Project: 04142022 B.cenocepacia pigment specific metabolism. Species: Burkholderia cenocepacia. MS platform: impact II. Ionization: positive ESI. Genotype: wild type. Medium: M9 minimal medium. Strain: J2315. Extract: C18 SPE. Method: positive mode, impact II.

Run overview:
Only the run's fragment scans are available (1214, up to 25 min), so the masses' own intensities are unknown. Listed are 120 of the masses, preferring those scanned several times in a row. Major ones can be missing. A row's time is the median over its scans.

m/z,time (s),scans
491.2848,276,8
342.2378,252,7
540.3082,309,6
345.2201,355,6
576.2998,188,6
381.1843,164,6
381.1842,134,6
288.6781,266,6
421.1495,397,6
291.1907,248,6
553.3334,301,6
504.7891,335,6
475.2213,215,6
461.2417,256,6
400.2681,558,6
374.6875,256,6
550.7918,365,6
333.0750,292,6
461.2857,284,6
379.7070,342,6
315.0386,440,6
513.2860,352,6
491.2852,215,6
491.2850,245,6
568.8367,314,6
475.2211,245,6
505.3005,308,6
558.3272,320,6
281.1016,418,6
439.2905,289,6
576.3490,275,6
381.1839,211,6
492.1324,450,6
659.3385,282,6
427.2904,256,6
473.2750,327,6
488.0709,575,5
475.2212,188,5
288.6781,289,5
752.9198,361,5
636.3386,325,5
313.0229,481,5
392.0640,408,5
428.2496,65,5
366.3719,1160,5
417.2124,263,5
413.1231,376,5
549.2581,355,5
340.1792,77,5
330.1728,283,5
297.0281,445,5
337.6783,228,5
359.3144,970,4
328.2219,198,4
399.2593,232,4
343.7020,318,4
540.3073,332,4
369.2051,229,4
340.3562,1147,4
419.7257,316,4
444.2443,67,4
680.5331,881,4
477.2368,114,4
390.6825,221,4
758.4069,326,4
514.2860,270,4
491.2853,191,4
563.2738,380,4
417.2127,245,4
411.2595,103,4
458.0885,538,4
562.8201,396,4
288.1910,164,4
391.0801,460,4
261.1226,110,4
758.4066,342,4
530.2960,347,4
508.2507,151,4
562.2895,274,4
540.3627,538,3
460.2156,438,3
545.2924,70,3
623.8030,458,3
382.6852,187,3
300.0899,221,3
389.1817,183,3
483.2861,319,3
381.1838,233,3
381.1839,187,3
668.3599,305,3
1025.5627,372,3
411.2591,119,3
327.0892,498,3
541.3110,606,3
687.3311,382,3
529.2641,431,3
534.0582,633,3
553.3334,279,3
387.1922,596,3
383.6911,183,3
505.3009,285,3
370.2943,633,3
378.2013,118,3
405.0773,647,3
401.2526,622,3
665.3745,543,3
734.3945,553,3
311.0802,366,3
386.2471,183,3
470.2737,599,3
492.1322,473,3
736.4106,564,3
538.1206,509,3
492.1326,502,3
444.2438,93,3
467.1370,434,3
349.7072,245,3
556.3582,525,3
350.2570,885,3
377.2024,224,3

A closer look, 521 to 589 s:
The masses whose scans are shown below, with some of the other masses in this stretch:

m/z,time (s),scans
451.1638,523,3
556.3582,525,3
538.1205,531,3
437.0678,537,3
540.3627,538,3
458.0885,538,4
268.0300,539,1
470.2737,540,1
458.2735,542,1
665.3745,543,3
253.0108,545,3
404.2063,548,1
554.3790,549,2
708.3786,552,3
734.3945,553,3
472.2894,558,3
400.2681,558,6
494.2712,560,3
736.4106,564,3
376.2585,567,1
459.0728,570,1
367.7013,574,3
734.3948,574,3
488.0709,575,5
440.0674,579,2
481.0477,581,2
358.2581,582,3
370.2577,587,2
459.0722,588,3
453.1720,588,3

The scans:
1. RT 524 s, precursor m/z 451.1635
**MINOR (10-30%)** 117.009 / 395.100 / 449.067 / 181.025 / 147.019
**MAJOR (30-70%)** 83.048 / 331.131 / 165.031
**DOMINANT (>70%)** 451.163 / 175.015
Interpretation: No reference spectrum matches. No confident formula. Losses from the precursor: C4H8 to 395.100. Small ions: 83.048 C5H7O+.

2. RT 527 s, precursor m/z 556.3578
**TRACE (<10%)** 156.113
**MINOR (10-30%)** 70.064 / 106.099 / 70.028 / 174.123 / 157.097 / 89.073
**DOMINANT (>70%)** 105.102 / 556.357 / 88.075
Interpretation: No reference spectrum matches. Formula candidates: C28H50N3O8+, score 0.25. Small ions: 174.123 C7H16N3O2+, 157.097 C7H13N2O2+, 156.113 C7H14N3O+, 105.102 C4H13N2O+, 88.075 C4H10NO+, 70.028 C3H4NO+.

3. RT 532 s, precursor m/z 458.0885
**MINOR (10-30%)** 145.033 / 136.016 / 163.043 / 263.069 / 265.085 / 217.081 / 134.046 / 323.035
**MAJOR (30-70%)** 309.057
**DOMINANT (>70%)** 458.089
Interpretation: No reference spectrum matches. No confident formula. Small ions: 134.046 C5H4N5+.

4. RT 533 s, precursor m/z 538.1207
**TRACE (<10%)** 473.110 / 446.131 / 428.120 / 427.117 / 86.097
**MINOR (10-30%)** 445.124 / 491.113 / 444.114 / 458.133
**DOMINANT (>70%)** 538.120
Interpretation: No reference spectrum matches. No confident formula.

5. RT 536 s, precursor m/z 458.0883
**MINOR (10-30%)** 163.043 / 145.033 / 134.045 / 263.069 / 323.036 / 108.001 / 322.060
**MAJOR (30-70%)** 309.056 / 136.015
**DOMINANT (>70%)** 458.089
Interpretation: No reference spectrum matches. No confident formula. Small ions: 134.045 C5H4N5+.

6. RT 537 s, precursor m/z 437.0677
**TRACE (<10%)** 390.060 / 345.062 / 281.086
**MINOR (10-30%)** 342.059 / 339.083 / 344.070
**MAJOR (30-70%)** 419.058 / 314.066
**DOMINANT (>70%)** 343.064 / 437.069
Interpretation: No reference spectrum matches. No confident formula. Losses from the precursor: H2O to 419.058.

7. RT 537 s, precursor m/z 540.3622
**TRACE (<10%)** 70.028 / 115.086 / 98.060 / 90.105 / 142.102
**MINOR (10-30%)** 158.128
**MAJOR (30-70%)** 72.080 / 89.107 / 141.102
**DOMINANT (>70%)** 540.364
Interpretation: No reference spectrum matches. No confident formula. Small ions: 158.128 C7H16N3O+, 141.102 C7H13N2O+, 115.086 C5H11N2O+, 98.060 C5H8NO+, 89.107 C4H13N2+.

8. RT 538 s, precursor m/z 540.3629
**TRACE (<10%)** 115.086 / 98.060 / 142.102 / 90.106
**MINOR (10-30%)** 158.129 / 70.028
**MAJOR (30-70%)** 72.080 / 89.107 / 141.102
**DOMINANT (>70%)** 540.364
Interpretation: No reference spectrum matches. No confident formula. Small ions: 141.102 C7H13N2O+, 115.086 C5H11N2O+, 98.060 C5H8NO+, 89.107 C4H13N2+, 70.028 C3H4NO+.

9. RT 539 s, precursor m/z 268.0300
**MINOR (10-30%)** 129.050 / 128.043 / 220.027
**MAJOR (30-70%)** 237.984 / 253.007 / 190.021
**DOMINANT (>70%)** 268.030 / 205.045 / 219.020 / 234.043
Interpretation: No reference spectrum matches. No confident formula. Losses from the precursor: H2S to 234.043, CH4S to 220.027.

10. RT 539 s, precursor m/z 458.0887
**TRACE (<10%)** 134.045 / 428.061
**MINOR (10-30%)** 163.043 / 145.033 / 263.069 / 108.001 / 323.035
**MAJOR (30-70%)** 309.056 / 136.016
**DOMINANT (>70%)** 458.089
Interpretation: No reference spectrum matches. No confident formula. Small ions: 134.045 C5H4N5+.

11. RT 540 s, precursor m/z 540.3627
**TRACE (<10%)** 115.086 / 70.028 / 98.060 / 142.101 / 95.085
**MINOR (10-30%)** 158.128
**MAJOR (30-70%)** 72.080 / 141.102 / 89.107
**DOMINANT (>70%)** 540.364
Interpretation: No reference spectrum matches. No confident formula. Small ions: 158.128 C7H16N3O+, 141.102 C7H13N2O+, 115.086 C5H11N2O+, 98.060 C5H8NO+, 95.085 C7H11+, 89.107 C4H13N2+, 70.028 C3H4NO+.

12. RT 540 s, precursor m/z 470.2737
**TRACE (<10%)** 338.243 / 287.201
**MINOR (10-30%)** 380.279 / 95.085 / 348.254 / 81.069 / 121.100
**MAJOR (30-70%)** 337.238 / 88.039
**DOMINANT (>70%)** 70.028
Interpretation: Likely formula C24H39NO8 ([M+H]+, ion C24H40NO8+). (p = 0.78).
Fragment ions:
  70.028 C3H4NO+
  81.069 C6H9+
  88.039 C3H6NO2+
  95.085 C7H11+
  121.100 C9H13+
  337.238 C23H31NO+•
  380.279 C22H38NO4+ loss of C2H2O4

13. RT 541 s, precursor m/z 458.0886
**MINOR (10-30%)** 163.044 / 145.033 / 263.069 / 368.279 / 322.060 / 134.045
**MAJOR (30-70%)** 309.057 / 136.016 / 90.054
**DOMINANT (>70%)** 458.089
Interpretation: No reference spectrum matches. No confident formula. Small ions: 134.045 C5H4N5+, 90.054 C3H8NO2+.

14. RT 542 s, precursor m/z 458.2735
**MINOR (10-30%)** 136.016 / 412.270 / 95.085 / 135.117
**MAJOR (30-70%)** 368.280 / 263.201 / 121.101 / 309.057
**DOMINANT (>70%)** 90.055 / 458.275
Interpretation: Likely formula C23H39NO8 ([M+H]+, ion C23H40NO8+). (p = 0.81).
Fragment ions:
  90.055 C3H8NO2+
  95.085 C7H11+
  121.101 C9H13+
  135.117 C10H15+
  136.016 C7H4O3+•
  458.275 C23H40NO8+ (precursor)

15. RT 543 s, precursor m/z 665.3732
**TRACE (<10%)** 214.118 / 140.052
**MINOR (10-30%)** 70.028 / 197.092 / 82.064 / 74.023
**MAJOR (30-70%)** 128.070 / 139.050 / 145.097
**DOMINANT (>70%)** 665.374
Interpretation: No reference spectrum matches. No confident formula. Small ions: 145.097 C6H13N2O2+, 139.050 C6H7N2O2+, 128.070 C6H10NO2+, 82.064 C5H8N+.

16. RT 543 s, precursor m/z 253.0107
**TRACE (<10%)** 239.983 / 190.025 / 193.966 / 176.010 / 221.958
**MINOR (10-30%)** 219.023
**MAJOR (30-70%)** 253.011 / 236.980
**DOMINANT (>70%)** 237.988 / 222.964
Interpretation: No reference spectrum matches. No confident formula. Losses from the precursor: H2S to 219.023.

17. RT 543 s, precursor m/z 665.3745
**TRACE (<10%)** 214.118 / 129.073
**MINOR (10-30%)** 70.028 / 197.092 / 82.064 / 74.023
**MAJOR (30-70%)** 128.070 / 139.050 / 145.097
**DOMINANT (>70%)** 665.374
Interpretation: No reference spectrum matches. No confident formula. Small ions: 145.097 C6H13N2O2+, 139.050 C6H7N2O2+, 128.070 C6H10NO2+, 82.064 C5H8N+.

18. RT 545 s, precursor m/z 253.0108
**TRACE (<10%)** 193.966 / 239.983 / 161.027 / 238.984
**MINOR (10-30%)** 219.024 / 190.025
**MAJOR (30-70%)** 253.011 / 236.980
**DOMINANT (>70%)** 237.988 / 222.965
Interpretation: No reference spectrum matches. Formula candidates: C9H14ClO2S2+, score 0.12. Losses from the precursor: H2S to 219.024.

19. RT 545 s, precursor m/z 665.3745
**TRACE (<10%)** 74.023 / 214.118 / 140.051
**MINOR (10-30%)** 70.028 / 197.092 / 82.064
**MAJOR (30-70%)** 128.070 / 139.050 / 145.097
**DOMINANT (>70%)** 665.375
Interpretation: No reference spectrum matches. No confident formula. Small ions: 145.097 C6H13N2O2+, 139.050 C6H7N2O2+, 128.070 C6H10NO2+, 82.064 C5H8N+.

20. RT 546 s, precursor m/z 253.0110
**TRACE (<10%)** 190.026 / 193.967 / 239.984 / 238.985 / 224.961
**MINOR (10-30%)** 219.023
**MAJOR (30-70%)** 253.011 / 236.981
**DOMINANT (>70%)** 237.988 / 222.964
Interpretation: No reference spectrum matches. Formula candidates: C6H9N2O7S+, score 0.10. Losses from the precursor: H2S to 219.023.

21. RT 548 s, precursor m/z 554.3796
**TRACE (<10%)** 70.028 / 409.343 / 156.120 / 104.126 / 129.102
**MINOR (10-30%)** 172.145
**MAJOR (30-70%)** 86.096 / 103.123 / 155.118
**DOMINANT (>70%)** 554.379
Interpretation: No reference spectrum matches. No confident formula. Small ions: 155.118 C8H15N2O+, 129.102 C6H13N2O+, 103.123 C5H15N2+, 86.096 C5H12N+. Often a marker: 86.096 (leucine or isoleucine immonium); isomers are possible.

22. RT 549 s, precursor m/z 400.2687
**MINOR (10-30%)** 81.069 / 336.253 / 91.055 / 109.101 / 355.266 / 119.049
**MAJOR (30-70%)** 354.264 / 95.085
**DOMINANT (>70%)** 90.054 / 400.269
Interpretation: Likely formula C21H37NO6 ([M+H]+, ion C21H38NO6+). (p = 0.82).
Fragment ions:
  81.069 C6H9+
  90.054 C3H8NO2+
  91.055 C7H7+
  95.085 C7H11+
  109.101 C8H13+
  119.049 C8H7O+
  336.253 C20H34NO3+ loss of CH2O2 + H2O
  354.264 C20H36NO4+ loss of CH2O2
  400.269 C21H38NO6+ (precursor)

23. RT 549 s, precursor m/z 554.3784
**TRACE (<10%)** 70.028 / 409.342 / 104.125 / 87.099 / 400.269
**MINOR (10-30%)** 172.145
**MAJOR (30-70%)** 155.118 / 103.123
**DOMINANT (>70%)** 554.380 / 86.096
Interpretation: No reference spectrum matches. No confident formula. Small ions: 103.123 C5H15N2+, 86.096 C5H12N+, 70.028 C3H4NO+. Often a marker: 86.096 (leucine or isoleucine immonium); isomers are possible.

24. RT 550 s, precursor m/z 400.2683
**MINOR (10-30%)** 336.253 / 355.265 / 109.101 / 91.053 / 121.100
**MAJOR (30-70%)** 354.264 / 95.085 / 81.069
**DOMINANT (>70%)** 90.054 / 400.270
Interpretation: Likely formula C21H37NO6 ([M+H]+, ion C21H38NO6+). (p = 0.82).
Fragment ions:
  81.069 C6H9+
  90.054 C3H8NO2+
  91.053 C7H7+
  95.085 C7H11+
  109.101 C8H13+
  121.100 C9H13+
  354.264 C20H36NO4+ loss of CH2O2
  400.270 C21H38NO6+ (precursor)

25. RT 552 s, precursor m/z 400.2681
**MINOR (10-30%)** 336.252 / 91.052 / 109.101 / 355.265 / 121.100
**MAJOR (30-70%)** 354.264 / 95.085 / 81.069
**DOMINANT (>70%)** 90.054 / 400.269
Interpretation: Likely formula C21H37NO6 ([M+H]+, ion C21H38NO6+). (p = 0.82).
Fragment ions:
  81.069 C6H9+
  90.054 C3H8NO2+
  95.085 C7H11+
  109.101 C8H13+
  121.100 C9H13+
  336.252 C20H34NO3+ loss of CH2O2 + H2O
  400.269 C21H38NO6+ (precursor)

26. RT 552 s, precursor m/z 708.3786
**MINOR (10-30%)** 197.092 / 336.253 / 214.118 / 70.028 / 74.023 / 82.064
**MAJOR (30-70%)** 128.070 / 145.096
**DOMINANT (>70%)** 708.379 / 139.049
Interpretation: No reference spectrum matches. No confident formula. Small ions: 145.096 C6H13N2O2+, 139.049 C6H7N2O2+, 128.070 C6H10NO2+, 82.064 C5H8N+.

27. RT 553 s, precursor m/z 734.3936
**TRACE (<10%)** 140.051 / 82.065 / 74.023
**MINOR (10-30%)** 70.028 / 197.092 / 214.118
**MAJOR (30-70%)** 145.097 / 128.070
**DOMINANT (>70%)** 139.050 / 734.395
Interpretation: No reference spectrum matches. No confident formula. Small ions: 145.097 C6H13N2O2+, 139.050 C6H7N2O2+, 128.070 C6H10NO2+, 82.065 C5H8N+, 74.023 C2H4NO2+.

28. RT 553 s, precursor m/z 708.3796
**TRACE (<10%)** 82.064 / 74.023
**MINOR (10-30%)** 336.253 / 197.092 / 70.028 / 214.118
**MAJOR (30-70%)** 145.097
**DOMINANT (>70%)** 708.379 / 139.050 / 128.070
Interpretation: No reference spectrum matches. No confident formula. Small ions: 145.097 C6H13N2O2+, 139.050 C6H7N2O2+, 128.070 C6H10NO2+, 82.064 C5H8N+.

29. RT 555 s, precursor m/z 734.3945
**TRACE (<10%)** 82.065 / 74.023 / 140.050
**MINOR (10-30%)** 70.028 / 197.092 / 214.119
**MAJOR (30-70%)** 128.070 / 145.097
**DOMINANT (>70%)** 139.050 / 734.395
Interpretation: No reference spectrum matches. No confident formula. Small ions: 145.097 C6H13N2O2+, 139.050 C6H7N2O2+, 128.070 C6H10NO2+, 82.065 C5H8N+, 74.023 C2H4NO2+, 70.028 C3H4NO+.

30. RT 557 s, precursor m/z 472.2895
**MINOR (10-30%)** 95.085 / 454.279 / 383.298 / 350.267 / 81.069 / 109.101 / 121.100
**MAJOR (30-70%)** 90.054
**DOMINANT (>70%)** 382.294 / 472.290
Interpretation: Likely formula C24H41NO8 ([M+H]+, ion C24H42NO8+). (p = 0.84).
Fragment ions:
  81.069 C6H9+
  90.054 C3H8NO2+
  95.085 C7H11+
  109.101 C8H13+
  121.100 C9H13+
  350.267 C21H36NO3+
  382.294 C22H40NO4+ loss of C2H2O4
  454.279 C24H40NO7+ loss of H2O
  472.290 C24H42NO8+ (precursor)

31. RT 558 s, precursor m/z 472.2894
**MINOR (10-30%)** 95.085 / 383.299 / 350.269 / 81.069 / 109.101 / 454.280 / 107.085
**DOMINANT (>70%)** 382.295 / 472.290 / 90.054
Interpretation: Likely formula C24H41NO8 ([M+H]+, ion C24H42NO8+). (p = 0.85). Likely class: Carboxylic acids and derivatives.
Fragment ions:
  81.069 C6H9+
  90.054 C3H8NO2+
  95.085 C7H11+
  107.085 C8H11+
  109.101 C8H13+
  472.290 C24H42NO8+ (precursor)

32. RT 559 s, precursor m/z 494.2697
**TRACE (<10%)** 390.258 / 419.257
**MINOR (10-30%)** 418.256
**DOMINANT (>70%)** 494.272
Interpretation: Comes out with scan 30, and together they fit one molecule, C24H41NO8, as [M+H]+ there and [M+Na]+ here. That would make the ion C24H41NNaO8+.
Fragment ions:
  418.256 C22H37NNaO5+ loss of C2H4O3
  494.272 C24H41NNaO8+ (precursor)

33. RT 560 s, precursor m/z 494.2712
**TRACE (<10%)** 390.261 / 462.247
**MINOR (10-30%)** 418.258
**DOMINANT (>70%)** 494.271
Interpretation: Comes out with scan 30, and the two masses fit one molecule, C24H41NO8, as [M+H]+ there and [M+Na]+ here. So this ion is probably C24H41NNaO8+.
Fragment ions:
  390.261 C21H37NNaO4+
  418.258 C24H36NO5+
  494.271 C24H41NNaO8+ (precursor)

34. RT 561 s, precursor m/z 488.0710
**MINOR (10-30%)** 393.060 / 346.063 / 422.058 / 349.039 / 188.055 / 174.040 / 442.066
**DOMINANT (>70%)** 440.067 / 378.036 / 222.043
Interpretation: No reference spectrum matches. No confident formula. Losses from the precursor: CH2O2 to 442.066, CH4S to 440.067.

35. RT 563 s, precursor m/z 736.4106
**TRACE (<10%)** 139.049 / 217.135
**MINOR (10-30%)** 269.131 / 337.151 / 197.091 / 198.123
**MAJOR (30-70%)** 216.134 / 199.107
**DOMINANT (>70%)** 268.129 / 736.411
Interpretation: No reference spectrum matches. No confident formula. Small ions: 139.049 C6H7N2O2+.

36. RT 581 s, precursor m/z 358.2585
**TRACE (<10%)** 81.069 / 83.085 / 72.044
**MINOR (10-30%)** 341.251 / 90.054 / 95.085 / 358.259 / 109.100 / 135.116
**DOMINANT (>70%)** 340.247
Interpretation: Likely formula C19H35NO5 ([M+H]+, ion C19H36NO5+). (p = 0.98).
Fragment ions:
  72.044 C3H6NO+
  81.069 C6H9+
  83.085 C6H11+
  90.054 C3H8NO2+
  95.085 C7H11+
  109.100 C8H13+
  135.116 C10H15+
  340.247 C19H34NO4+ loss of H2O
  358.259 C19H36NO5+ (precursor)
Structure candidates for C19H35NO5 [M+H]+, most likely first:
  17% O=C(O)CCCCCCCCCCCCCCC(=O)NCCC(=O)O (in silico)
  83% not listed

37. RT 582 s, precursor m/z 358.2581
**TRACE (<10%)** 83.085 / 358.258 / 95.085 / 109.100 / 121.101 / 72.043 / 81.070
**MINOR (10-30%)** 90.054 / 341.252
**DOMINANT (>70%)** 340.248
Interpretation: Likely formula C19H35NO5 ([M+H]+, ion C19H36NO5+). (p = 0.99).
Fragment ions:
  72.043 C3H6NO+
  81.070 C6H9+
  83.085 C6H11+
  90.054 C3H8NO2+
  95.085 C7H11+
  109.100 C8H13+
  121.101 C9H13+
  340.248 C19H34NO4+ loss of H2O
  358.258 C19H36NO5+ (precursor)
Structure candidates for C19H35NO5 [M+H]+, most likely first:
  17% O=C(O)CCCCCCCCCCCCCCC(=O)NCCC(=O)O (in silico)
  83% not listed

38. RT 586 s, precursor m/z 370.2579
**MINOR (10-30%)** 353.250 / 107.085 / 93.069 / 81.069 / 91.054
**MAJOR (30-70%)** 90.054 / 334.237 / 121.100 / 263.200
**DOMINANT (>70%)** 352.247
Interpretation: Composition C20H36NO5+; not identified further. (p = 0.99).
Fragment ions:
  81.069 C6H9+
  90.054 C3H8NO2+
  91.054 C7H7+
  93.069 C7H9+
  107.085 C8H11+
  121.100 C9H13+
  263.200 C17H27O2+
  334.237 C20H32NO3+ loss of 2 H2O
  352.247 C20H34NO4+ loss of H2O

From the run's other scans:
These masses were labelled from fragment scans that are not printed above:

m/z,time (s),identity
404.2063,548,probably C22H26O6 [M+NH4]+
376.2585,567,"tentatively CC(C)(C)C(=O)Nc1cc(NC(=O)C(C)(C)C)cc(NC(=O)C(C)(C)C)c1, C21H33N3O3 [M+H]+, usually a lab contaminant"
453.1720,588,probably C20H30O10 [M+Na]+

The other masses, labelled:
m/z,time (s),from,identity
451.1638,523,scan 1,unassigned
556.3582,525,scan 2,unassigned
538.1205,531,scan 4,unassigned
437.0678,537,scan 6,unassigned
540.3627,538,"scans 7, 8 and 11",unassigned
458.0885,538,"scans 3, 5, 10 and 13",unassigned
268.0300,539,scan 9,unassigned
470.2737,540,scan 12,probably C24H39NO8 [M+H]+
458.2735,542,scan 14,probably C23H39NO8 [M+H]+
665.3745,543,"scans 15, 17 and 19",unassigned
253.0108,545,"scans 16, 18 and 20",unassigned
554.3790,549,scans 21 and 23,unassigned
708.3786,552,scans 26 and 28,unassigned
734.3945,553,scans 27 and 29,unassigned
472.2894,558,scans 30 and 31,probably C24H41NO8 [M+H]+
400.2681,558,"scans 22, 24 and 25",probably C21H37NO6 [M+H]+
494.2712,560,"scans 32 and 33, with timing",probably [M+Na]+ of the molecule that gives 472.2894 (C24H41NO8)
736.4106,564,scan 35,unassigned
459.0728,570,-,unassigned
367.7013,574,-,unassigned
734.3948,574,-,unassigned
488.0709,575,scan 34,unassigned
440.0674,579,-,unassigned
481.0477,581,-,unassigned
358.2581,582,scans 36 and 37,probably C19H35NO5 [M+H]+
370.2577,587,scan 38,C20H36NO5+
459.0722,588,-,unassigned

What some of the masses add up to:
- At 558 s, 2 masses probably come from one molecule, C24H41NO8: 472.2894 [M+H]+ and 494.2712 [M+Na]+.